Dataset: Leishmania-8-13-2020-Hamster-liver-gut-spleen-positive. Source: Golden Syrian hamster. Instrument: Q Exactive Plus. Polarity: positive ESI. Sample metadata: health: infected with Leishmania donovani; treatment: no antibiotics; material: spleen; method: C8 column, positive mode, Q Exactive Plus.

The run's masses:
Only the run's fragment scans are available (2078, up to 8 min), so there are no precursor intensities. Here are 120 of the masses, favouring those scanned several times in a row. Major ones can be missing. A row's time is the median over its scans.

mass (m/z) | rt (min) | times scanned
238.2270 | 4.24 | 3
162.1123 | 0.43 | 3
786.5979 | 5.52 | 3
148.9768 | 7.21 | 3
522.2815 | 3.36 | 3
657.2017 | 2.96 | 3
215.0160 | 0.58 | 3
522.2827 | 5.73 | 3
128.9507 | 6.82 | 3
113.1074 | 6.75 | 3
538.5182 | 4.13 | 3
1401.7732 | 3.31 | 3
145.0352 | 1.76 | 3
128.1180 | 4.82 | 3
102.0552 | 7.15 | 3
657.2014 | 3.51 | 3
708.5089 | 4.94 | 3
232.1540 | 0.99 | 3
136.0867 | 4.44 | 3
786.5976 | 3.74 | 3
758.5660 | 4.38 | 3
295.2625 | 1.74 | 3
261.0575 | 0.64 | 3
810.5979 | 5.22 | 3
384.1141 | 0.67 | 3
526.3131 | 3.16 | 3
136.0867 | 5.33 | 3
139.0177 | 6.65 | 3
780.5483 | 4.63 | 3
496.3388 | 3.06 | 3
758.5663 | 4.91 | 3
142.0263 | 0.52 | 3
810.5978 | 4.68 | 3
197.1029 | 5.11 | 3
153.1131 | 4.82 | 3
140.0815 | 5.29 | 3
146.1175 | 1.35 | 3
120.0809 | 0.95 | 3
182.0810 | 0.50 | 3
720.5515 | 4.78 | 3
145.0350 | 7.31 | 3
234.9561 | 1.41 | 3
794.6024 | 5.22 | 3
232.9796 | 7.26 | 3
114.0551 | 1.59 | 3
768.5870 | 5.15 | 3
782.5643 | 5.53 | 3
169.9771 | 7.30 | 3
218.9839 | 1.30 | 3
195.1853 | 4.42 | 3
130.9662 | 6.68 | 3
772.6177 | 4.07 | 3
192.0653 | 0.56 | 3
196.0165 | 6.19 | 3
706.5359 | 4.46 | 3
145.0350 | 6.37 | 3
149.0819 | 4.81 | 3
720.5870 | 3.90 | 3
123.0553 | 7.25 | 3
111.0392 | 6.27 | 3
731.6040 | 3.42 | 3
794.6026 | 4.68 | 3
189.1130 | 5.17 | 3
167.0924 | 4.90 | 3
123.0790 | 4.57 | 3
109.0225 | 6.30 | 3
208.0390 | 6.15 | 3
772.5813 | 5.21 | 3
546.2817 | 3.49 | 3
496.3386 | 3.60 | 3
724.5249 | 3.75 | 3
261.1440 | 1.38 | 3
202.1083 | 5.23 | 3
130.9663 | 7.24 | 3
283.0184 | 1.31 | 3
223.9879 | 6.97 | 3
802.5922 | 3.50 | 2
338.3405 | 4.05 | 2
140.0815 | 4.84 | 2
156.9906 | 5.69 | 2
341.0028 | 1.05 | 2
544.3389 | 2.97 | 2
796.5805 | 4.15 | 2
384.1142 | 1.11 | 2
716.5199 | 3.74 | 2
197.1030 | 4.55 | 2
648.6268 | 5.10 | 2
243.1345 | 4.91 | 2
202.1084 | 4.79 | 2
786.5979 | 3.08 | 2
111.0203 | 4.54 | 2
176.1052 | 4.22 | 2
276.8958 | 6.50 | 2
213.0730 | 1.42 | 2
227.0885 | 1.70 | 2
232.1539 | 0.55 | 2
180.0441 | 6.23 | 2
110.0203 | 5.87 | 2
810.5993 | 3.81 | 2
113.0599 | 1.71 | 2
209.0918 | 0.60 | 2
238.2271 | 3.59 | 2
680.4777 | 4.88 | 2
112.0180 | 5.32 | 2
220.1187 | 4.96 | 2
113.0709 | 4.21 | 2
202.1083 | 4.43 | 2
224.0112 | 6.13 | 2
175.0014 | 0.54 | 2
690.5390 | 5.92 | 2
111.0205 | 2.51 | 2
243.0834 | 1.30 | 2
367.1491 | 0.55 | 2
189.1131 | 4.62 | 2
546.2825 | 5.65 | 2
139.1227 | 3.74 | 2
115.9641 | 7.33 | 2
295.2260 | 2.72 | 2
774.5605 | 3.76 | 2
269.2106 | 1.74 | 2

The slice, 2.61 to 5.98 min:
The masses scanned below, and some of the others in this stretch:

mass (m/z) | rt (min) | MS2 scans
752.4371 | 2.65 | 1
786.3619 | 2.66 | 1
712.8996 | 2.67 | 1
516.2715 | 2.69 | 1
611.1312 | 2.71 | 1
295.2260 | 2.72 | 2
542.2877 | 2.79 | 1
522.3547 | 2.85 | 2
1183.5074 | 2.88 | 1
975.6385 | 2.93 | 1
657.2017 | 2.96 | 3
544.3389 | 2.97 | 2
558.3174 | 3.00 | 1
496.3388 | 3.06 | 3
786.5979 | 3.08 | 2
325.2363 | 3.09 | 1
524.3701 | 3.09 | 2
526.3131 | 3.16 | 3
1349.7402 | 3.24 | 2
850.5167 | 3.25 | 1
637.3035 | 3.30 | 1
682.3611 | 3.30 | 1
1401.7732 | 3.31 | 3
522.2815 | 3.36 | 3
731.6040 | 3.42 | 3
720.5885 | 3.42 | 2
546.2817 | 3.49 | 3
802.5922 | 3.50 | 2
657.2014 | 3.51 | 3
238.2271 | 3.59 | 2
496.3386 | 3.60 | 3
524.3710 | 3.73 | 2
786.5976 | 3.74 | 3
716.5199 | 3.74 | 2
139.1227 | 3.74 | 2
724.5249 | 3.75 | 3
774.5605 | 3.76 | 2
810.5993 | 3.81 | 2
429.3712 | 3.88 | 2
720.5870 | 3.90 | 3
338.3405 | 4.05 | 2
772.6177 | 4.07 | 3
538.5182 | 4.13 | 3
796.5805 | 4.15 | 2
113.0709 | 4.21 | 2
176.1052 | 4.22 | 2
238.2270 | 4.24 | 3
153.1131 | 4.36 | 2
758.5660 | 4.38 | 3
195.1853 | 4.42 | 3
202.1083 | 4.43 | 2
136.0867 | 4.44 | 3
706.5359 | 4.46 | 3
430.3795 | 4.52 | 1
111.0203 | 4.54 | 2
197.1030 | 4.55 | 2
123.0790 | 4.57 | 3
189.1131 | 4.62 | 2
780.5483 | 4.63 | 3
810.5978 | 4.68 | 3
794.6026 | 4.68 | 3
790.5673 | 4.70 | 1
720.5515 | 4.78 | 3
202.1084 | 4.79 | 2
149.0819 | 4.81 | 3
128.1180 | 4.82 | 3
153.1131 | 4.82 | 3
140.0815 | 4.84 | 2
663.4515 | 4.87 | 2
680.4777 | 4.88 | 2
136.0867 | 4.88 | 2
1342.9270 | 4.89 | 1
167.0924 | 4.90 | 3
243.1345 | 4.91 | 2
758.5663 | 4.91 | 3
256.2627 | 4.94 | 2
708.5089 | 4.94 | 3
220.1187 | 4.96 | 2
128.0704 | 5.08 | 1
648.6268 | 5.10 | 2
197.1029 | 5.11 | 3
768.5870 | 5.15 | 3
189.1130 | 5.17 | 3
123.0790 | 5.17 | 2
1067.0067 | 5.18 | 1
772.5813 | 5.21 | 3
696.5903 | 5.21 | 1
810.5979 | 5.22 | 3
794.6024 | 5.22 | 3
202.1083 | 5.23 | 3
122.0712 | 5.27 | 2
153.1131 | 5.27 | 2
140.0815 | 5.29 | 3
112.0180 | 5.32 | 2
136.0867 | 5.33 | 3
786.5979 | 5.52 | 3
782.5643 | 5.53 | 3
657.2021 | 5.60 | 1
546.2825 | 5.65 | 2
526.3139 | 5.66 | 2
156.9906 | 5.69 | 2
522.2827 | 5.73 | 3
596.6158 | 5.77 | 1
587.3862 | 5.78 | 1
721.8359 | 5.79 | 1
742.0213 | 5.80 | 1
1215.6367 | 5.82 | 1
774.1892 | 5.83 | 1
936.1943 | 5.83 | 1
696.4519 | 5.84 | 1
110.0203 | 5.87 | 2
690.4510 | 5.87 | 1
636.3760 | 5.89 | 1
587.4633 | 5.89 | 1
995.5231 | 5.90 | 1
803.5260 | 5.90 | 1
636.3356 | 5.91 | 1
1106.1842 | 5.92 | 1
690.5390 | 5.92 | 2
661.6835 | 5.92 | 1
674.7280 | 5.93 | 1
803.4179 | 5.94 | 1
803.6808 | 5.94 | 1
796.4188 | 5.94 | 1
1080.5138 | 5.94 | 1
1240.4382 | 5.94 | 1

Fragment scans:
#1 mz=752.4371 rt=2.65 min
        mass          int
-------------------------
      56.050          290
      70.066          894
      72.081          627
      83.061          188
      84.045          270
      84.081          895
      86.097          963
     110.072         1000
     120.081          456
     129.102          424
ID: By mass alone: 120.081 C8H10N+, 110.072 C5H8N3+, 86.097 C5H12N+, 84.081 C5H10N+, 84.045 C4H6NO+, 83.061 C4H7N2+, 72.081 C4H10N+, 70.066 C4H8N+, 56.050 C3H6N+.

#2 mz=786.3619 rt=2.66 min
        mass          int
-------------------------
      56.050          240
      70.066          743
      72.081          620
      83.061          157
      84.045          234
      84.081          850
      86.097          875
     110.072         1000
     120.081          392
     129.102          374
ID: By mass alone: 120.081 C8H10N+, 110.072 C5H8N3+, 86.097 C5H12N+, 84.081 C5H10N+, 84.045 C4H6NO+, 83.061 C4H7N2+, 72.081 C4H10N+, 70.066 C4H8N+, 56.050 C3H6N+.

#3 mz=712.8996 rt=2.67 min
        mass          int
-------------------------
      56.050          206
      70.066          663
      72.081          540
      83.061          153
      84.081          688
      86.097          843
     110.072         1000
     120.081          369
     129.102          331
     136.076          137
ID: By mass alone: 120.081 C8H10N+, 110.072 C5H8N3+, 86.097 C5H12N+, 84.081 C5H10N+, 83.061 C4H7N2+, 72.081 C4H10N+, 70.066 C4H8N+, 56.050 C3H6N+.

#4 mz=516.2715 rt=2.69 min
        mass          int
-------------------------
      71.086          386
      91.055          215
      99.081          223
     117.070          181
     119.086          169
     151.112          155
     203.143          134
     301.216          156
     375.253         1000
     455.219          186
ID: Tentatively the lipid LPE 20:5;O (C25H42NO8P, [M+H]+).
Peaks: 71.086: C5H11+; 91.055: C7H7+; 99.081: C6H11O+; 117.070: C9H9+; 119.086: C9H11+; 151.112: C10H15O+; 203.143: C14H19O+; 301.216: C20H29O2+; 375.253: C23H35O4+ (C2H8NO4P lost); 455.219: C23H36O7P+ (C2H7NO lost)

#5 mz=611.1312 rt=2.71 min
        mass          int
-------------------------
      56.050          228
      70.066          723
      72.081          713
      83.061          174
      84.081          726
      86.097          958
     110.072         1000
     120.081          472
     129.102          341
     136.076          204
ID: By mass alone: 120.081 C8H10N+, 110.072 C5H8N3+, 86.097 C5H12N+, 84.081 C5H10N+, 83.061 C4H7N2+, 72.081 C4H10N+, 70.066 C4H8N+, 56.050 C3H6N+.

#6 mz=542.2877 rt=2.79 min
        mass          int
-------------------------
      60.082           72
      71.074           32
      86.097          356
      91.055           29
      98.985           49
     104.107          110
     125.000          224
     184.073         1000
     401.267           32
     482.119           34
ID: By mass alone: 104.107 C5H14NO+, 86.097 C5H12N+, 60.082 C3H10N+. Ranked ion formulas (unconfirmed): C27H45NO8P+, score 0.14.

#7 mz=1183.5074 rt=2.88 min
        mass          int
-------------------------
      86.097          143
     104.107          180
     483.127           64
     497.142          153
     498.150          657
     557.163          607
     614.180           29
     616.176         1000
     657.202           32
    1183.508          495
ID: By mass alone: 104.107 C5H14NO+, 86.097 C5H12N+.

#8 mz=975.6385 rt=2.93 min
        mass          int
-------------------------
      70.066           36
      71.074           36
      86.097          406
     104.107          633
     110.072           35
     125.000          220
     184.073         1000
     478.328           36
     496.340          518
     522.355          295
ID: By mass alone: 104.107 C5H14NO+, 86.097 C5H12N+.

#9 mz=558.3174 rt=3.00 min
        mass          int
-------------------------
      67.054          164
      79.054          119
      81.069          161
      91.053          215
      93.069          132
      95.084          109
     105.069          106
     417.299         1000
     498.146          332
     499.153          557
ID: Best ion formula, uncertain: C28H49NO8P+.

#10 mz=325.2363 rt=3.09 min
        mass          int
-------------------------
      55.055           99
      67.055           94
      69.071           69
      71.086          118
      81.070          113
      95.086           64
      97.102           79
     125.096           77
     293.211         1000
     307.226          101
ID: Tentatively the lipid FA 18:3;O2 methyl ester (C19H32O4, [M+H]+).
Peaks: 55.055: C4H7+; 67.055: C5H7+; 69.071: C5H9+; 71.086: C5H11+; 81.070: C6H9+; 95.086: C7H11+; 97.102: C7H13+; 125.096: C8H13O+; 293.211: C18H29O3+ (CH4O lost)

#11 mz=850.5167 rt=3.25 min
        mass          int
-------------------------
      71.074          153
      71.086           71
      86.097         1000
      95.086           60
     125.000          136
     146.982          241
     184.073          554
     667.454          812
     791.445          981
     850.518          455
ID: Ion C44H78NNaO11P+, likely [M+Na]+ of C44H78NO11P; structure open.
Peaks: 71.086: C5H11+; 86.097: C5H12N+; 95.086: C7H11+; 146.982: C2H5NaO4P+; 791.445: C41H69NaO11P+ (C3H9N lost); 850.518: C44H78NNaO11P+ precursor

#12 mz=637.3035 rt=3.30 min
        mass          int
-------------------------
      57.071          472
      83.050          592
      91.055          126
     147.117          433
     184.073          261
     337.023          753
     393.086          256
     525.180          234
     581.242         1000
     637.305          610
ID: Best ion formula, uncertain: C33H51O8P2+.
Peaks: 57.071: C4H9+; 83.050: C5H7O+; 91.055: C7H7+; 147.117: C11H15+; 337.023: C11H15O8P2+; 393.086: C15H23O8P2+; 525.180: C25H35O8P2+ (C8H16 lost); 581.242: C29H43O8P2+ (C4H8 lost); 637.305: C33H51O8P2+ precursor

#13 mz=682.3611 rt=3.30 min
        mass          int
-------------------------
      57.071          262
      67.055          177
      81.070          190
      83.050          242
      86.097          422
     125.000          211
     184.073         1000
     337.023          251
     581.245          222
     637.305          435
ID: Neutral losses: C2H7N to 637.305. By mass alone: 86.097 C5H12N+, 83.050 C5H7O+, 81.070 C6H9+, 67.055 C5H7+, 57.071 C4H9+.

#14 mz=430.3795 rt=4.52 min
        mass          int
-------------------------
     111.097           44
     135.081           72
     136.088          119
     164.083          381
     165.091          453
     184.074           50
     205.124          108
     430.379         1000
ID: Ranked ion formulas (unconfirmed): C25H53NO2P+, score 0.14; C27H48N3O+, score 0.08.

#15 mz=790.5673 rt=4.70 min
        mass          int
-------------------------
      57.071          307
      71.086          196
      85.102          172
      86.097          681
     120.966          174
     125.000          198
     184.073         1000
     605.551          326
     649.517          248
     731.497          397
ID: Best ion formula, uncertain: C44H82NNaO7P+. This ion alone may not settle the call.
Peaks: 57.071: C4H9+; 71.086: C5H11+; 85.102: C6H13+; 86.097: C5H12N+; 731.497: C41H73NaO7P+ (C3H9N lost)

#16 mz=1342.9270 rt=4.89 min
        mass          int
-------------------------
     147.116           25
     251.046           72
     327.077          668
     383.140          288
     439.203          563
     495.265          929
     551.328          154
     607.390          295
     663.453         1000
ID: Best ion formula, uncertain: C84H130NO8P2+. Class: Organic phosphoric acids and derivatives. This ion alone may not settle the call.

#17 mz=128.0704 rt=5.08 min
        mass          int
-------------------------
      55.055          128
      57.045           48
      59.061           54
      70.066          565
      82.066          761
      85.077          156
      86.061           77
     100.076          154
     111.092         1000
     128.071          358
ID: The ion is C6H10NO2+. Class: Carboxylic acids and derivatives.
Peaks: 55.055: C4H7+ (C2H3NO2 lost); 70.066: C4H8N+ (C2H2O2 lost); 82.066: C5H8N+ (CH2O2 lost); 86.061: C4H8NO+ (C2H2O lost); 100.076: C5H10NO+ (CO lost); 128.071: C6H10NO2+ precursor
Structure candidates, most likely first: N-Isobutyrylglycine, CC(C)C(=O)NCC(=O)O as [M+H-H2O]+: 11%; N-butyrylglycine, CCCC(=O)NCC(=O)O as [M+H-H2O]+: 4%; Baikiain, O=C(O)C1CC=CCN1 as [M+H]+: 3%; not listed: 82%

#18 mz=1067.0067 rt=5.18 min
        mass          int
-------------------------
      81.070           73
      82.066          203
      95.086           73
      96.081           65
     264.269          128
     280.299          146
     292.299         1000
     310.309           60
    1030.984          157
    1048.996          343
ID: Ion C70H132NO5+, likely [M+H]+ of C70H131NO5; structure open. Class: Fatty Acyls.
Peaks: 81.070: C6H9+; 82.066: C5H8N+; 95.086: C7H11+; 96.081: C6H10N+; 264.269: C18H34N+; 280.299: C19H38N+; 292.299: C20H38N+
Structure candidates for C70H131NO5 [M+H]+, most likely first: CCCCCCCCC=CCCCCCCCCCC(=O)OCCCCCCCCCCCC=CCC=CCCCCCCCCCCCCCC(=O)NC(CO)C(O)C=CCCCCCCCCCCCCCCC: 9%; CCCCCCCCC=CCCCCCCCCCCCC(=O)OCCCCCCCCCCCC=CCC=CCCCCCCCCCCCC(=O)NC(CO)C(O)C=CCCCCCCCCCCCCCCC: 7%; CCCCCC=CCC=CCCCCCCCC(=O)OCCCCCCCCCCCCCCC=CCCCCCCCCCCCCCCCC(=O)NC(CO)C(O)C=CCCCCCCCCCCCCCCC: 6%; not listed: 78%

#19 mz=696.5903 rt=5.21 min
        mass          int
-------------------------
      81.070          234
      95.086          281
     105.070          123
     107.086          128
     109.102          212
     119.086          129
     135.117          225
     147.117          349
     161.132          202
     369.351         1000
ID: Ion C45H78NO4+, likely [M+NH4]+ of C45H74O4; structure open. Class: Steroids and steroid derivatives.
Peaks: 81.070: C6H9+; 95.086: C7H11+; 105.070: C8H9+; 107.086: C8H11+; 109.102: C8H13+; 119.086: C9H11+; 135.117: C10H15+; 147.117: C11H15+; 161.132: C12H17+; 369.351: C27H45+

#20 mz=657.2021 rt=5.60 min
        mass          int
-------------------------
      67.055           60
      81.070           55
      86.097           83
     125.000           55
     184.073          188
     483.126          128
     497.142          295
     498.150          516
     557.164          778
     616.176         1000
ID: By mass alone: 86.097 C5H12N+, 81.070 C6H9+, 67.055 C5H7+.

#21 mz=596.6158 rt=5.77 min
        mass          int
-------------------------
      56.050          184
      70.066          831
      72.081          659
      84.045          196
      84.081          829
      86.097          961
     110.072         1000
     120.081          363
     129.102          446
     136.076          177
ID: By mass alone: 120.081 C8H10N+, 110.072 C5H8N3+, 86.097 C5H12N+, 84.081 C5H10N+, 84.045 C4H6NO+, 72.081 C4H10N+, 70.066 C4H8N+, 56.050 C3H6N+.

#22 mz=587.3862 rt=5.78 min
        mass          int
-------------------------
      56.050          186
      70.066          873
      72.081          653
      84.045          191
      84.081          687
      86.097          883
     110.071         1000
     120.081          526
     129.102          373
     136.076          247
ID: By mass alone: 120.081 C8H10N+, 110.071 C5H8N3+, 86.097 C5H12N+, 84.081 C5H10N+, 84.045 C4H6NO+, 72.081 C4H10N+, 70.066 C4H8N+, 56.050 C3H6N+.

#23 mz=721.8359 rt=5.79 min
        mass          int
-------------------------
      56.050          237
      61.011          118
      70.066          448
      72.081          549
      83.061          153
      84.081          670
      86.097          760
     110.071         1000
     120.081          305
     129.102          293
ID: By mass alone: 120.081 C8H10N+, 110.071 C5H8N3+, 86.097 C5H12N+, 84.081 C5H10N+, 83.061 C4H7N2+, 72.081 C4H10N+, 70.066 C4H8N+, 56.050 C3H6N+.

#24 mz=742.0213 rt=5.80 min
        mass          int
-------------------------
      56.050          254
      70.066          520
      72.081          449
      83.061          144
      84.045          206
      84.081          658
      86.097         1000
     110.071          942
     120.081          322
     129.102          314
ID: By mass alone: 120.081 C8H10N+, 110.071 C5H8N3+, 86.097 C5H12N+, 84.081 C5H10N+, 84.045 C4H6NO+, 83.061 C4H7N2+, 72.081 C4H10N+, 70.066 C4H8N+, 56.050 C3H6N+.

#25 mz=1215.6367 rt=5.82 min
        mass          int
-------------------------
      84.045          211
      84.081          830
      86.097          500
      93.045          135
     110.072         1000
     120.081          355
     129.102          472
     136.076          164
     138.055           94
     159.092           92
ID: By mass alone: 159.092 C10H11N2+, 120.081 C8H10N+, 110.072 C5H8N3+, 93.045 C5H5N2+, 86.097 C5H12N+, 84.081 C5H10N+, 84.045 C4H6NO+.

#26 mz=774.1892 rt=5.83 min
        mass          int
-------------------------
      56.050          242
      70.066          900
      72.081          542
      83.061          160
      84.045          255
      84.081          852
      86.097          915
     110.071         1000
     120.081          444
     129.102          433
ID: By mass alone: 120.081 C8H10N+, 110.071 C5H8N3+, 86.097 C5H12N+, 84.081 C5H10N+, 84.045 C4H6NO+, 83.061 C4H7N2+, 72.081 C4H10N+, 70.066 C4H8N+, 56.050 C3H6N+.

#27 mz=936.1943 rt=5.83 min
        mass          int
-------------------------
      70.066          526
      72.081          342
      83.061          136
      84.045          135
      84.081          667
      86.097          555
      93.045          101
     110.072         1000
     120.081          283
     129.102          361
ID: By mass alone: 120.081 C8H10N+, 110.072 C5H8N3+, 93.045 C5H5N2+, 86.097 C5H12N+, 84.081 C5H10N+, 84.045 C4H6NO+, 83.061 C4H7N2+, 72.081 C4H10N+, 70.066 C4H8N+.

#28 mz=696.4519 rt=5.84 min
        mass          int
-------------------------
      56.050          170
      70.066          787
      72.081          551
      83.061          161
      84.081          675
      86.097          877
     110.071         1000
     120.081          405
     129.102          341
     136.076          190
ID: By mass alone: 120.081 C8H10N+, 110.071 C5H8N3+, 86.097 C5H12N+, 84.081 C5H10N+, 83.061 C4H7N2+, 72.081 C4H10N+, 70.066 C4H8N+, 56.050 C3H6N+. Ranked ion formulas (unconfirmed): C35H62N5O9+, score 0.11.

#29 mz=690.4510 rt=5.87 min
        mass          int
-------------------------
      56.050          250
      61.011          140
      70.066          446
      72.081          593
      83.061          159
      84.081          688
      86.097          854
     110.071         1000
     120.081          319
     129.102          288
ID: By mass alone: 120.081 C8H10N+, 110.071 C5H8N3+, 86.097 C5H12N+, 84.081 C5H10N+, 83.061 C4H7N2+, 72.081 C4H10N+, 70.066 C4H8N+, 56.050 C3H6N+.

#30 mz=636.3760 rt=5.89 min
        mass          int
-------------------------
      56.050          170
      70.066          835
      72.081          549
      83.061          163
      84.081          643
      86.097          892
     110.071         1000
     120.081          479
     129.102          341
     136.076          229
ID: By mass alone: 120.081 C8H10N+, 110.071 C5H8N3+, 86.097 C5H12N+, 84.081 C5H10N+, 83.061 C4H7N2+, 72.081 C4H10N+, 70.066 C4H8N+, 56.050 C3H6N+.

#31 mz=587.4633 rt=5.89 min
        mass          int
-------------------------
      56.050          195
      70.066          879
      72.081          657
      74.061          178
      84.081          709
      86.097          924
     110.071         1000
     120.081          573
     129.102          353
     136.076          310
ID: By mass alone: 120.081 C8H10N+, 110.071 C5H8N3+, 86.097 C5H12N+, 84.081 C5H10N+, 74.061 C3H8NO+, 72.081 C4H10N+, 70.066 C4H8N+, 56.050 C3H6N+.

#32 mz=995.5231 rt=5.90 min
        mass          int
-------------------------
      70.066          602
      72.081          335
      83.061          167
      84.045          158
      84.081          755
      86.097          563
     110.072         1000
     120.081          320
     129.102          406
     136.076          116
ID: By mass alone: 120.081 C8H10N+, 110.072 C5H8N3+, 86.097 C5H12N+, 84.081 C5H10N+, 84.045 C4H6NO+, 83.061 C4H7N2+, 72.081 C4H10N+, 70.066 C4H8N+.

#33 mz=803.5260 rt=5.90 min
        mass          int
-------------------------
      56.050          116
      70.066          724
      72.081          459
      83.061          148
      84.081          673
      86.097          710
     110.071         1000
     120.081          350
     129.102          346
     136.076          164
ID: By mass alone: 120.081 C8H10N+, 110.071 C5H8N3+, 86.097 C5H12N+, 84.081 C5H10N+, 83.061 C4H7N2+, 72.081 C4H10N+, 70.066 C4H8N+, 56.050 C3H6N+.

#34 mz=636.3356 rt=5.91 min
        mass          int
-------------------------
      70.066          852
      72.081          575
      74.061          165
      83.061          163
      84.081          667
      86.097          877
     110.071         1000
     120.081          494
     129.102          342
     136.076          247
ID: Best ion formula, uncertain: C34H46N5O7+. This spectrum alone may not be enough to confirm it.
Peaks: 70.066: C4H8N+; 72.081: C4H10N+; 74.061: C3H8NO+; 83.061: C4H7N2+; 84.081: C5H10N+; 86.097: C5H12N+; 110.071: C5H8N3+; 120.081: C8H10N+; 129.102: C6H13N2O+; 136.076: C8H10NO+

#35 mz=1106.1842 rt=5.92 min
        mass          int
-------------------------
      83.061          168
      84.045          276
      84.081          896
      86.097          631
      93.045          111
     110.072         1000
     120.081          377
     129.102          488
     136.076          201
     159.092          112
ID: By mass alone: 159.092 C10H11N2+, 120.081 C8H10N+, 110.072 C5H8N3+, 93.045 C5H5N2+, 86.097 C5H12N+, 84.081 C5H10N+, 84.045 C4H6NO+, 83.061 C4H7N2+.

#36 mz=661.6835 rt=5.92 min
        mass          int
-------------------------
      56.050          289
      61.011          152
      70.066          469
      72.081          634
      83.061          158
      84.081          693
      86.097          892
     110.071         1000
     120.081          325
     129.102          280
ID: By mass alone: 120.081 C8H10N+, 110.071 C5H8N3+, 86.097 C5H12N+, 84.081 C5H10N+, 83.061 C4H7N2+, 72.081 C4H10N+, 70.066 C4H8N+, 56.050 C3H6N+.

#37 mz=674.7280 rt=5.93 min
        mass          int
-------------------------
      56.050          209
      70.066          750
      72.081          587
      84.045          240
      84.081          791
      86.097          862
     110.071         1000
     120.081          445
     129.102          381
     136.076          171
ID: By mass alone: 120.081 C8H10N+, 110.071 C5H8N3+, 86.097 C5H12N+, 84.081 C5H10N+, 84.045 C4H6NO+, 72.081 C4H10N+, 70.066 C4H8N+, 56.050 C3H6N+. Ranked ion formulas (unconfirmed): C45H92N3+, score 0.16.

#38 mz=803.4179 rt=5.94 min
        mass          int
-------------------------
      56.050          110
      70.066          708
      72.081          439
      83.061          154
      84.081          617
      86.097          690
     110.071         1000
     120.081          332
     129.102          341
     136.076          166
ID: By mass alone: 120.081 C8H10N+, 110.071 C5H8N3+, 86.097 C5H12N+, 84.081 C5H10N+, 83.061 C4H7N2+, 72.081 C4H10N+, 70.066 C4H8N+, 56.050 C3H6N+.

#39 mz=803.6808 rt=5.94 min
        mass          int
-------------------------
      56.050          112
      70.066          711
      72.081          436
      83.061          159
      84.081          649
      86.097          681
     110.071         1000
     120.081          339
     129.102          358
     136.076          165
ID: By mass alone: 120.081 C8H10N+, 110.071 C5H8N3+, 86.097 C5H12N+, 84.081 C5H10N+, 83.061 C4H7N2+, 72.081 C4H10N+, 70.066 C4H8N+, 56.050 C3H6N+.

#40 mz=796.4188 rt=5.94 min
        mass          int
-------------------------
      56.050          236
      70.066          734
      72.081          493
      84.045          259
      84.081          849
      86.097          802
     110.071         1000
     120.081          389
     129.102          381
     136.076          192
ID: By mass alone: 120.081 C8H10N+, 110.071 C5H8N3+, 86.097 C5H12N+, 84.081 C5H10N+, 84.045 C4H6NO+, 72.081 C4H10N+, 70.066 C4H8N+, 56.050 C3H6N+.

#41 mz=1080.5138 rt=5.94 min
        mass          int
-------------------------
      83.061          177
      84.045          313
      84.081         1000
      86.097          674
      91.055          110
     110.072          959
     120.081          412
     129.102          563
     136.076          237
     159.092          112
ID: By mass alone: 159.092 C10H11N2+, 120.081 C8H10N+, 110.072 C5H8N3+, 91.055 C7H7+, 86.097 C5H12N+, 84.081 C5H10N+, 84.045 C4H6NO+, 83.061 C4H7N2+.

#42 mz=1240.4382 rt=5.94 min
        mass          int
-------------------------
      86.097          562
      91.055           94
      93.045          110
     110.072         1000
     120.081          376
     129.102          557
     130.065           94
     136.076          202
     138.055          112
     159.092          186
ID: By mass alone: 159.092 C10H11N2+, 130.065 C9H8N+, 120.081 C8H10N+, 110.072 C5H8N3+, 93.045 C5H5N2+, 91.055 C7H7+, 86.097 C5H12N+.

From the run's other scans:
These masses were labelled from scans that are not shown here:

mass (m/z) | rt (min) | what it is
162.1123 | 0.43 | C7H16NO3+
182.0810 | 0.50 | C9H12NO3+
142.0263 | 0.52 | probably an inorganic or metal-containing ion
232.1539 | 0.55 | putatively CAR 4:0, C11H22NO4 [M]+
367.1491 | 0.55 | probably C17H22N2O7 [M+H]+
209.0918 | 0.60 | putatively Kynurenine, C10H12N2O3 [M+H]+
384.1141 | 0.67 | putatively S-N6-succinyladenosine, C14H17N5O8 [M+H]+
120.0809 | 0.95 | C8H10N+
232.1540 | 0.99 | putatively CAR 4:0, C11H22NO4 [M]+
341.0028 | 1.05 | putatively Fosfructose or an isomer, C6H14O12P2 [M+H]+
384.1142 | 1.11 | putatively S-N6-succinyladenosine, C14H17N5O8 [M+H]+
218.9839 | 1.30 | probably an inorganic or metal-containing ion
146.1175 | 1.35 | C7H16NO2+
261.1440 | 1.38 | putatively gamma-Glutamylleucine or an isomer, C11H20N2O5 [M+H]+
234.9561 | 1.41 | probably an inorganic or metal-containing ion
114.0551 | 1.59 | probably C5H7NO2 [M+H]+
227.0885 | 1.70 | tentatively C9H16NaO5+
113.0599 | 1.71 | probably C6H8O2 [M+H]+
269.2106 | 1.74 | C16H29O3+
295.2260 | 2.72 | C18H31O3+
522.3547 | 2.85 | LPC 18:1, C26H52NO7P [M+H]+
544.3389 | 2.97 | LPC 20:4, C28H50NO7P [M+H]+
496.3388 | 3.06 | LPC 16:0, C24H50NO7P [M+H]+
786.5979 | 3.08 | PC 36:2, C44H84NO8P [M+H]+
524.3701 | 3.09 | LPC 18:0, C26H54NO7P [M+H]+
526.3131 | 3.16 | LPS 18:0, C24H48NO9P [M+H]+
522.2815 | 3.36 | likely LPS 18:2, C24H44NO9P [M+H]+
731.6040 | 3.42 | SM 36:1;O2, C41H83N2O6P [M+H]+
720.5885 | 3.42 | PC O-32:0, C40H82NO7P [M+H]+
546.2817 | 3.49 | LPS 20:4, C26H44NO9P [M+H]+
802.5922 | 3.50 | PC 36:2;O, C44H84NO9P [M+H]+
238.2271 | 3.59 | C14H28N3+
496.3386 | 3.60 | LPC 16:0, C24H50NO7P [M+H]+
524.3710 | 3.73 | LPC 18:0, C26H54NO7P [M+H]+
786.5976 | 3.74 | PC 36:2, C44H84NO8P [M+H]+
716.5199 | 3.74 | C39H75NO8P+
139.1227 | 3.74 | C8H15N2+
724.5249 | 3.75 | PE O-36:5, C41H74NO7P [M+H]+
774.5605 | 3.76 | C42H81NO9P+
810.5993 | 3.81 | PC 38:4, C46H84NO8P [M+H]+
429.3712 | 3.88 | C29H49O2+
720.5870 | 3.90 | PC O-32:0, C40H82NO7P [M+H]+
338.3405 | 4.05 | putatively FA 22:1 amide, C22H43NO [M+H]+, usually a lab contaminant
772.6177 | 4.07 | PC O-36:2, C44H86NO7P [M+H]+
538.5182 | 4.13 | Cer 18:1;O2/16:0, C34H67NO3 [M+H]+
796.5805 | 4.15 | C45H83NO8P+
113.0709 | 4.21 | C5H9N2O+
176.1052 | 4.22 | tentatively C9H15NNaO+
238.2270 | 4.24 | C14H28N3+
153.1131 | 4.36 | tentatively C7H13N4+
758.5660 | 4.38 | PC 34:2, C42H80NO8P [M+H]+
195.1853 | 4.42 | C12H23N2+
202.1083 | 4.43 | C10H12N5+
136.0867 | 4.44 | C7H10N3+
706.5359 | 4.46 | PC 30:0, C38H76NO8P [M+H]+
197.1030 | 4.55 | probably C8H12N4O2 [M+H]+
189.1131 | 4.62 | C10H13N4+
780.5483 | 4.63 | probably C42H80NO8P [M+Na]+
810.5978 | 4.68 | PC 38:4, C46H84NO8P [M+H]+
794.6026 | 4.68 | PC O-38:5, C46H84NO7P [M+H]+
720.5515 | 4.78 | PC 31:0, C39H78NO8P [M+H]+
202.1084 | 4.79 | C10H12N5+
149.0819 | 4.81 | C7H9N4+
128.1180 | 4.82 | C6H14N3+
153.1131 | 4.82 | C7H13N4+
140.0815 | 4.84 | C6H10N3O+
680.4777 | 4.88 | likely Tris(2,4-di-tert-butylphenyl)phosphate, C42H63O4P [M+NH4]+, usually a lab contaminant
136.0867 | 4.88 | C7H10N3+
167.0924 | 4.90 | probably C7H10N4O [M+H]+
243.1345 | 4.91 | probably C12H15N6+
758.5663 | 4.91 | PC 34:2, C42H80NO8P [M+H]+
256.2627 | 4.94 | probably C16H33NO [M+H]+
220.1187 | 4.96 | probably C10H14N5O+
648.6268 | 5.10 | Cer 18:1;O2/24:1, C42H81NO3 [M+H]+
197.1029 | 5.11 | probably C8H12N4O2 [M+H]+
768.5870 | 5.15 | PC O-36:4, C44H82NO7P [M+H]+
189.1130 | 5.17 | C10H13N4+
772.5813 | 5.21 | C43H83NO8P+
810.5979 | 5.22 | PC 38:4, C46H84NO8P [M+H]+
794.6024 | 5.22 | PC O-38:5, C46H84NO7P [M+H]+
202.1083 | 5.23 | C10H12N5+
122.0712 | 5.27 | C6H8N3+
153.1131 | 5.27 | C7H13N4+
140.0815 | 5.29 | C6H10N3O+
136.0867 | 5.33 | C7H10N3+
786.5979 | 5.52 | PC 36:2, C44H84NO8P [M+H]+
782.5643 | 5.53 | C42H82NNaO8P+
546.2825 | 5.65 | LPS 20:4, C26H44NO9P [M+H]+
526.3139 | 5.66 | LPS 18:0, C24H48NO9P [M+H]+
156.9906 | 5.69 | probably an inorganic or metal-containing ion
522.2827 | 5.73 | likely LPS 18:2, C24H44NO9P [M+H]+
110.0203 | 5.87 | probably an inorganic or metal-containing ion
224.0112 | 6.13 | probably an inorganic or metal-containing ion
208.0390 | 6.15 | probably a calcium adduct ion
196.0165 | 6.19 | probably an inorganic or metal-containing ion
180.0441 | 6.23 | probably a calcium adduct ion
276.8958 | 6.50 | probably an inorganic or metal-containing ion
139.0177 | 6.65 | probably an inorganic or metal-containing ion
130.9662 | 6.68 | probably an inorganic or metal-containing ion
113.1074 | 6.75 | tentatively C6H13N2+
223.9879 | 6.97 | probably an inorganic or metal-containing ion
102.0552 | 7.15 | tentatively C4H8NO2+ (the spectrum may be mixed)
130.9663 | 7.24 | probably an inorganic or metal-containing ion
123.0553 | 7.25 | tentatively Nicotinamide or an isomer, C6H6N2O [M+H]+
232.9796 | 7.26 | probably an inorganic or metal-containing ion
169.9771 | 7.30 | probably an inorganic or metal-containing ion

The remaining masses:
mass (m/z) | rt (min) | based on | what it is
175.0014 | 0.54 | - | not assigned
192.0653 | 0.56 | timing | probably [M+H-NH3]+ of the molecule that gives 209.0918 (putatively Kynurenine)
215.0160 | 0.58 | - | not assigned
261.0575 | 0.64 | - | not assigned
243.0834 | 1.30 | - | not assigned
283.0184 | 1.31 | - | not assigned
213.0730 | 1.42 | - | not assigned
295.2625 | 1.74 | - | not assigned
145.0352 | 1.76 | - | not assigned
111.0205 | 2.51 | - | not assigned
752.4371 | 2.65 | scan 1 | not assigned
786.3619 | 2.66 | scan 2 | not assigned
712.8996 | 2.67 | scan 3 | not assigned
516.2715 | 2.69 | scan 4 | tentatively LPE 20:5;O, C25H42NO8P [M+H]+
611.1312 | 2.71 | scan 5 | not assigned
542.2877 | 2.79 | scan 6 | not assigned
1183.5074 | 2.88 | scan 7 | not assigned
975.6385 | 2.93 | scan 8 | not assigned
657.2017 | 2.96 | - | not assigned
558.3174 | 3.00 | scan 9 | tentatively C28H49NO8P+
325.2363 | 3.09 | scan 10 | tentatively FA 18:3;O2 methyl ester, C19H32O4 [M+H]+
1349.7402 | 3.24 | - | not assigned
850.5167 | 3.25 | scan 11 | probably C44H78NO11P [M+Na]+
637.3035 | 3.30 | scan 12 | tentatively C33H51O8P2+
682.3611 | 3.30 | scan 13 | not assigned
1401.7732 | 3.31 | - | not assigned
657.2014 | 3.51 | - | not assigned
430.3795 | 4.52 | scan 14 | not assigned
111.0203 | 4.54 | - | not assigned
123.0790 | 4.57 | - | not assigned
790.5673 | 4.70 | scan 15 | tentatively C44H82NNaO7P+
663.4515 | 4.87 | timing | probably [M+H]+ of the molecule that gives 680.4777 (likely Tris(2,4-di-tert-butylphenyl)phosphate), usually a lab contaminant
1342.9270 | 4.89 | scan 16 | tentatively C84H130NO8P2+
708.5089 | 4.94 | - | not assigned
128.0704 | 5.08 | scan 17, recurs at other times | C6H10NO2+ (perhaps background, or a peak's tail)
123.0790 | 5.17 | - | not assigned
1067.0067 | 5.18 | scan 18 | probably C70H131NO5 [M+H]+
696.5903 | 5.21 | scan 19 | probably C45H74O4 [M+NH4]+
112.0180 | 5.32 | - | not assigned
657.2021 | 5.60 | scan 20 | not assigned
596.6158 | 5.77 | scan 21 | not assigned
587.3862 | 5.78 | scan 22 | not assigned
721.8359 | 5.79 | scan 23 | not assigned
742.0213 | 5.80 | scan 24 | not assigned
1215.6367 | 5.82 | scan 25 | not assigned
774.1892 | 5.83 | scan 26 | not assigned
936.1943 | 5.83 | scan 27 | not assigned
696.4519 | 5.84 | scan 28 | not assigned
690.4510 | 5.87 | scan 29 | not assigned
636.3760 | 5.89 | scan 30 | not assigned
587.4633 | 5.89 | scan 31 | not assigned
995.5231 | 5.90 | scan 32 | not assigned
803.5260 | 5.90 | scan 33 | not assigned
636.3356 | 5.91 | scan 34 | tentatively C34H46N5O7+
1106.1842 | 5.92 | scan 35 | not assigned
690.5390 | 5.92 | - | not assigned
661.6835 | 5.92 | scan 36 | not assigned
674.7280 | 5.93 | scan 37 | not assigned
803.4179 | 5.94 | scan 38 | not assigned
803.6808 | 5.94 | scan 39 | not assigned
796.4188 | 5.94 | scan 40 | not assigned
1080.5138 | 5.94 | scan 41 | not assigned
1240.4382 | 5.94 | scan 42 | not assigned
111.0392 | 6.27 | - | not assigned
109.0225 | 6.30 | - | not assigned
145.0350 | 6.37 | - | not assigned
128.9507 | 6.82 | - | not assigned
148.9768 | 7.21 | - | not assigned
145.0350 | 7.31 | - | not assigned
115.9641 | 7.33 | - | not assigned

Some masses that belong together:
- At 0.60 min, 2 masses probably come from one molecule, putatively Kynurenine (C10H12N2O3): 209.0918 [M+H]+ and 192.0653 [M+H-NH3]+.
- At 4.88 min, 2 masses probably come from one molecule, likely Tris(2,4-di-tert-butylphenyl)phosphate (C42H63O4P), usually a lab contaminant: 680.4777 [M+NH4]+ and 663.4515 [M+H]+.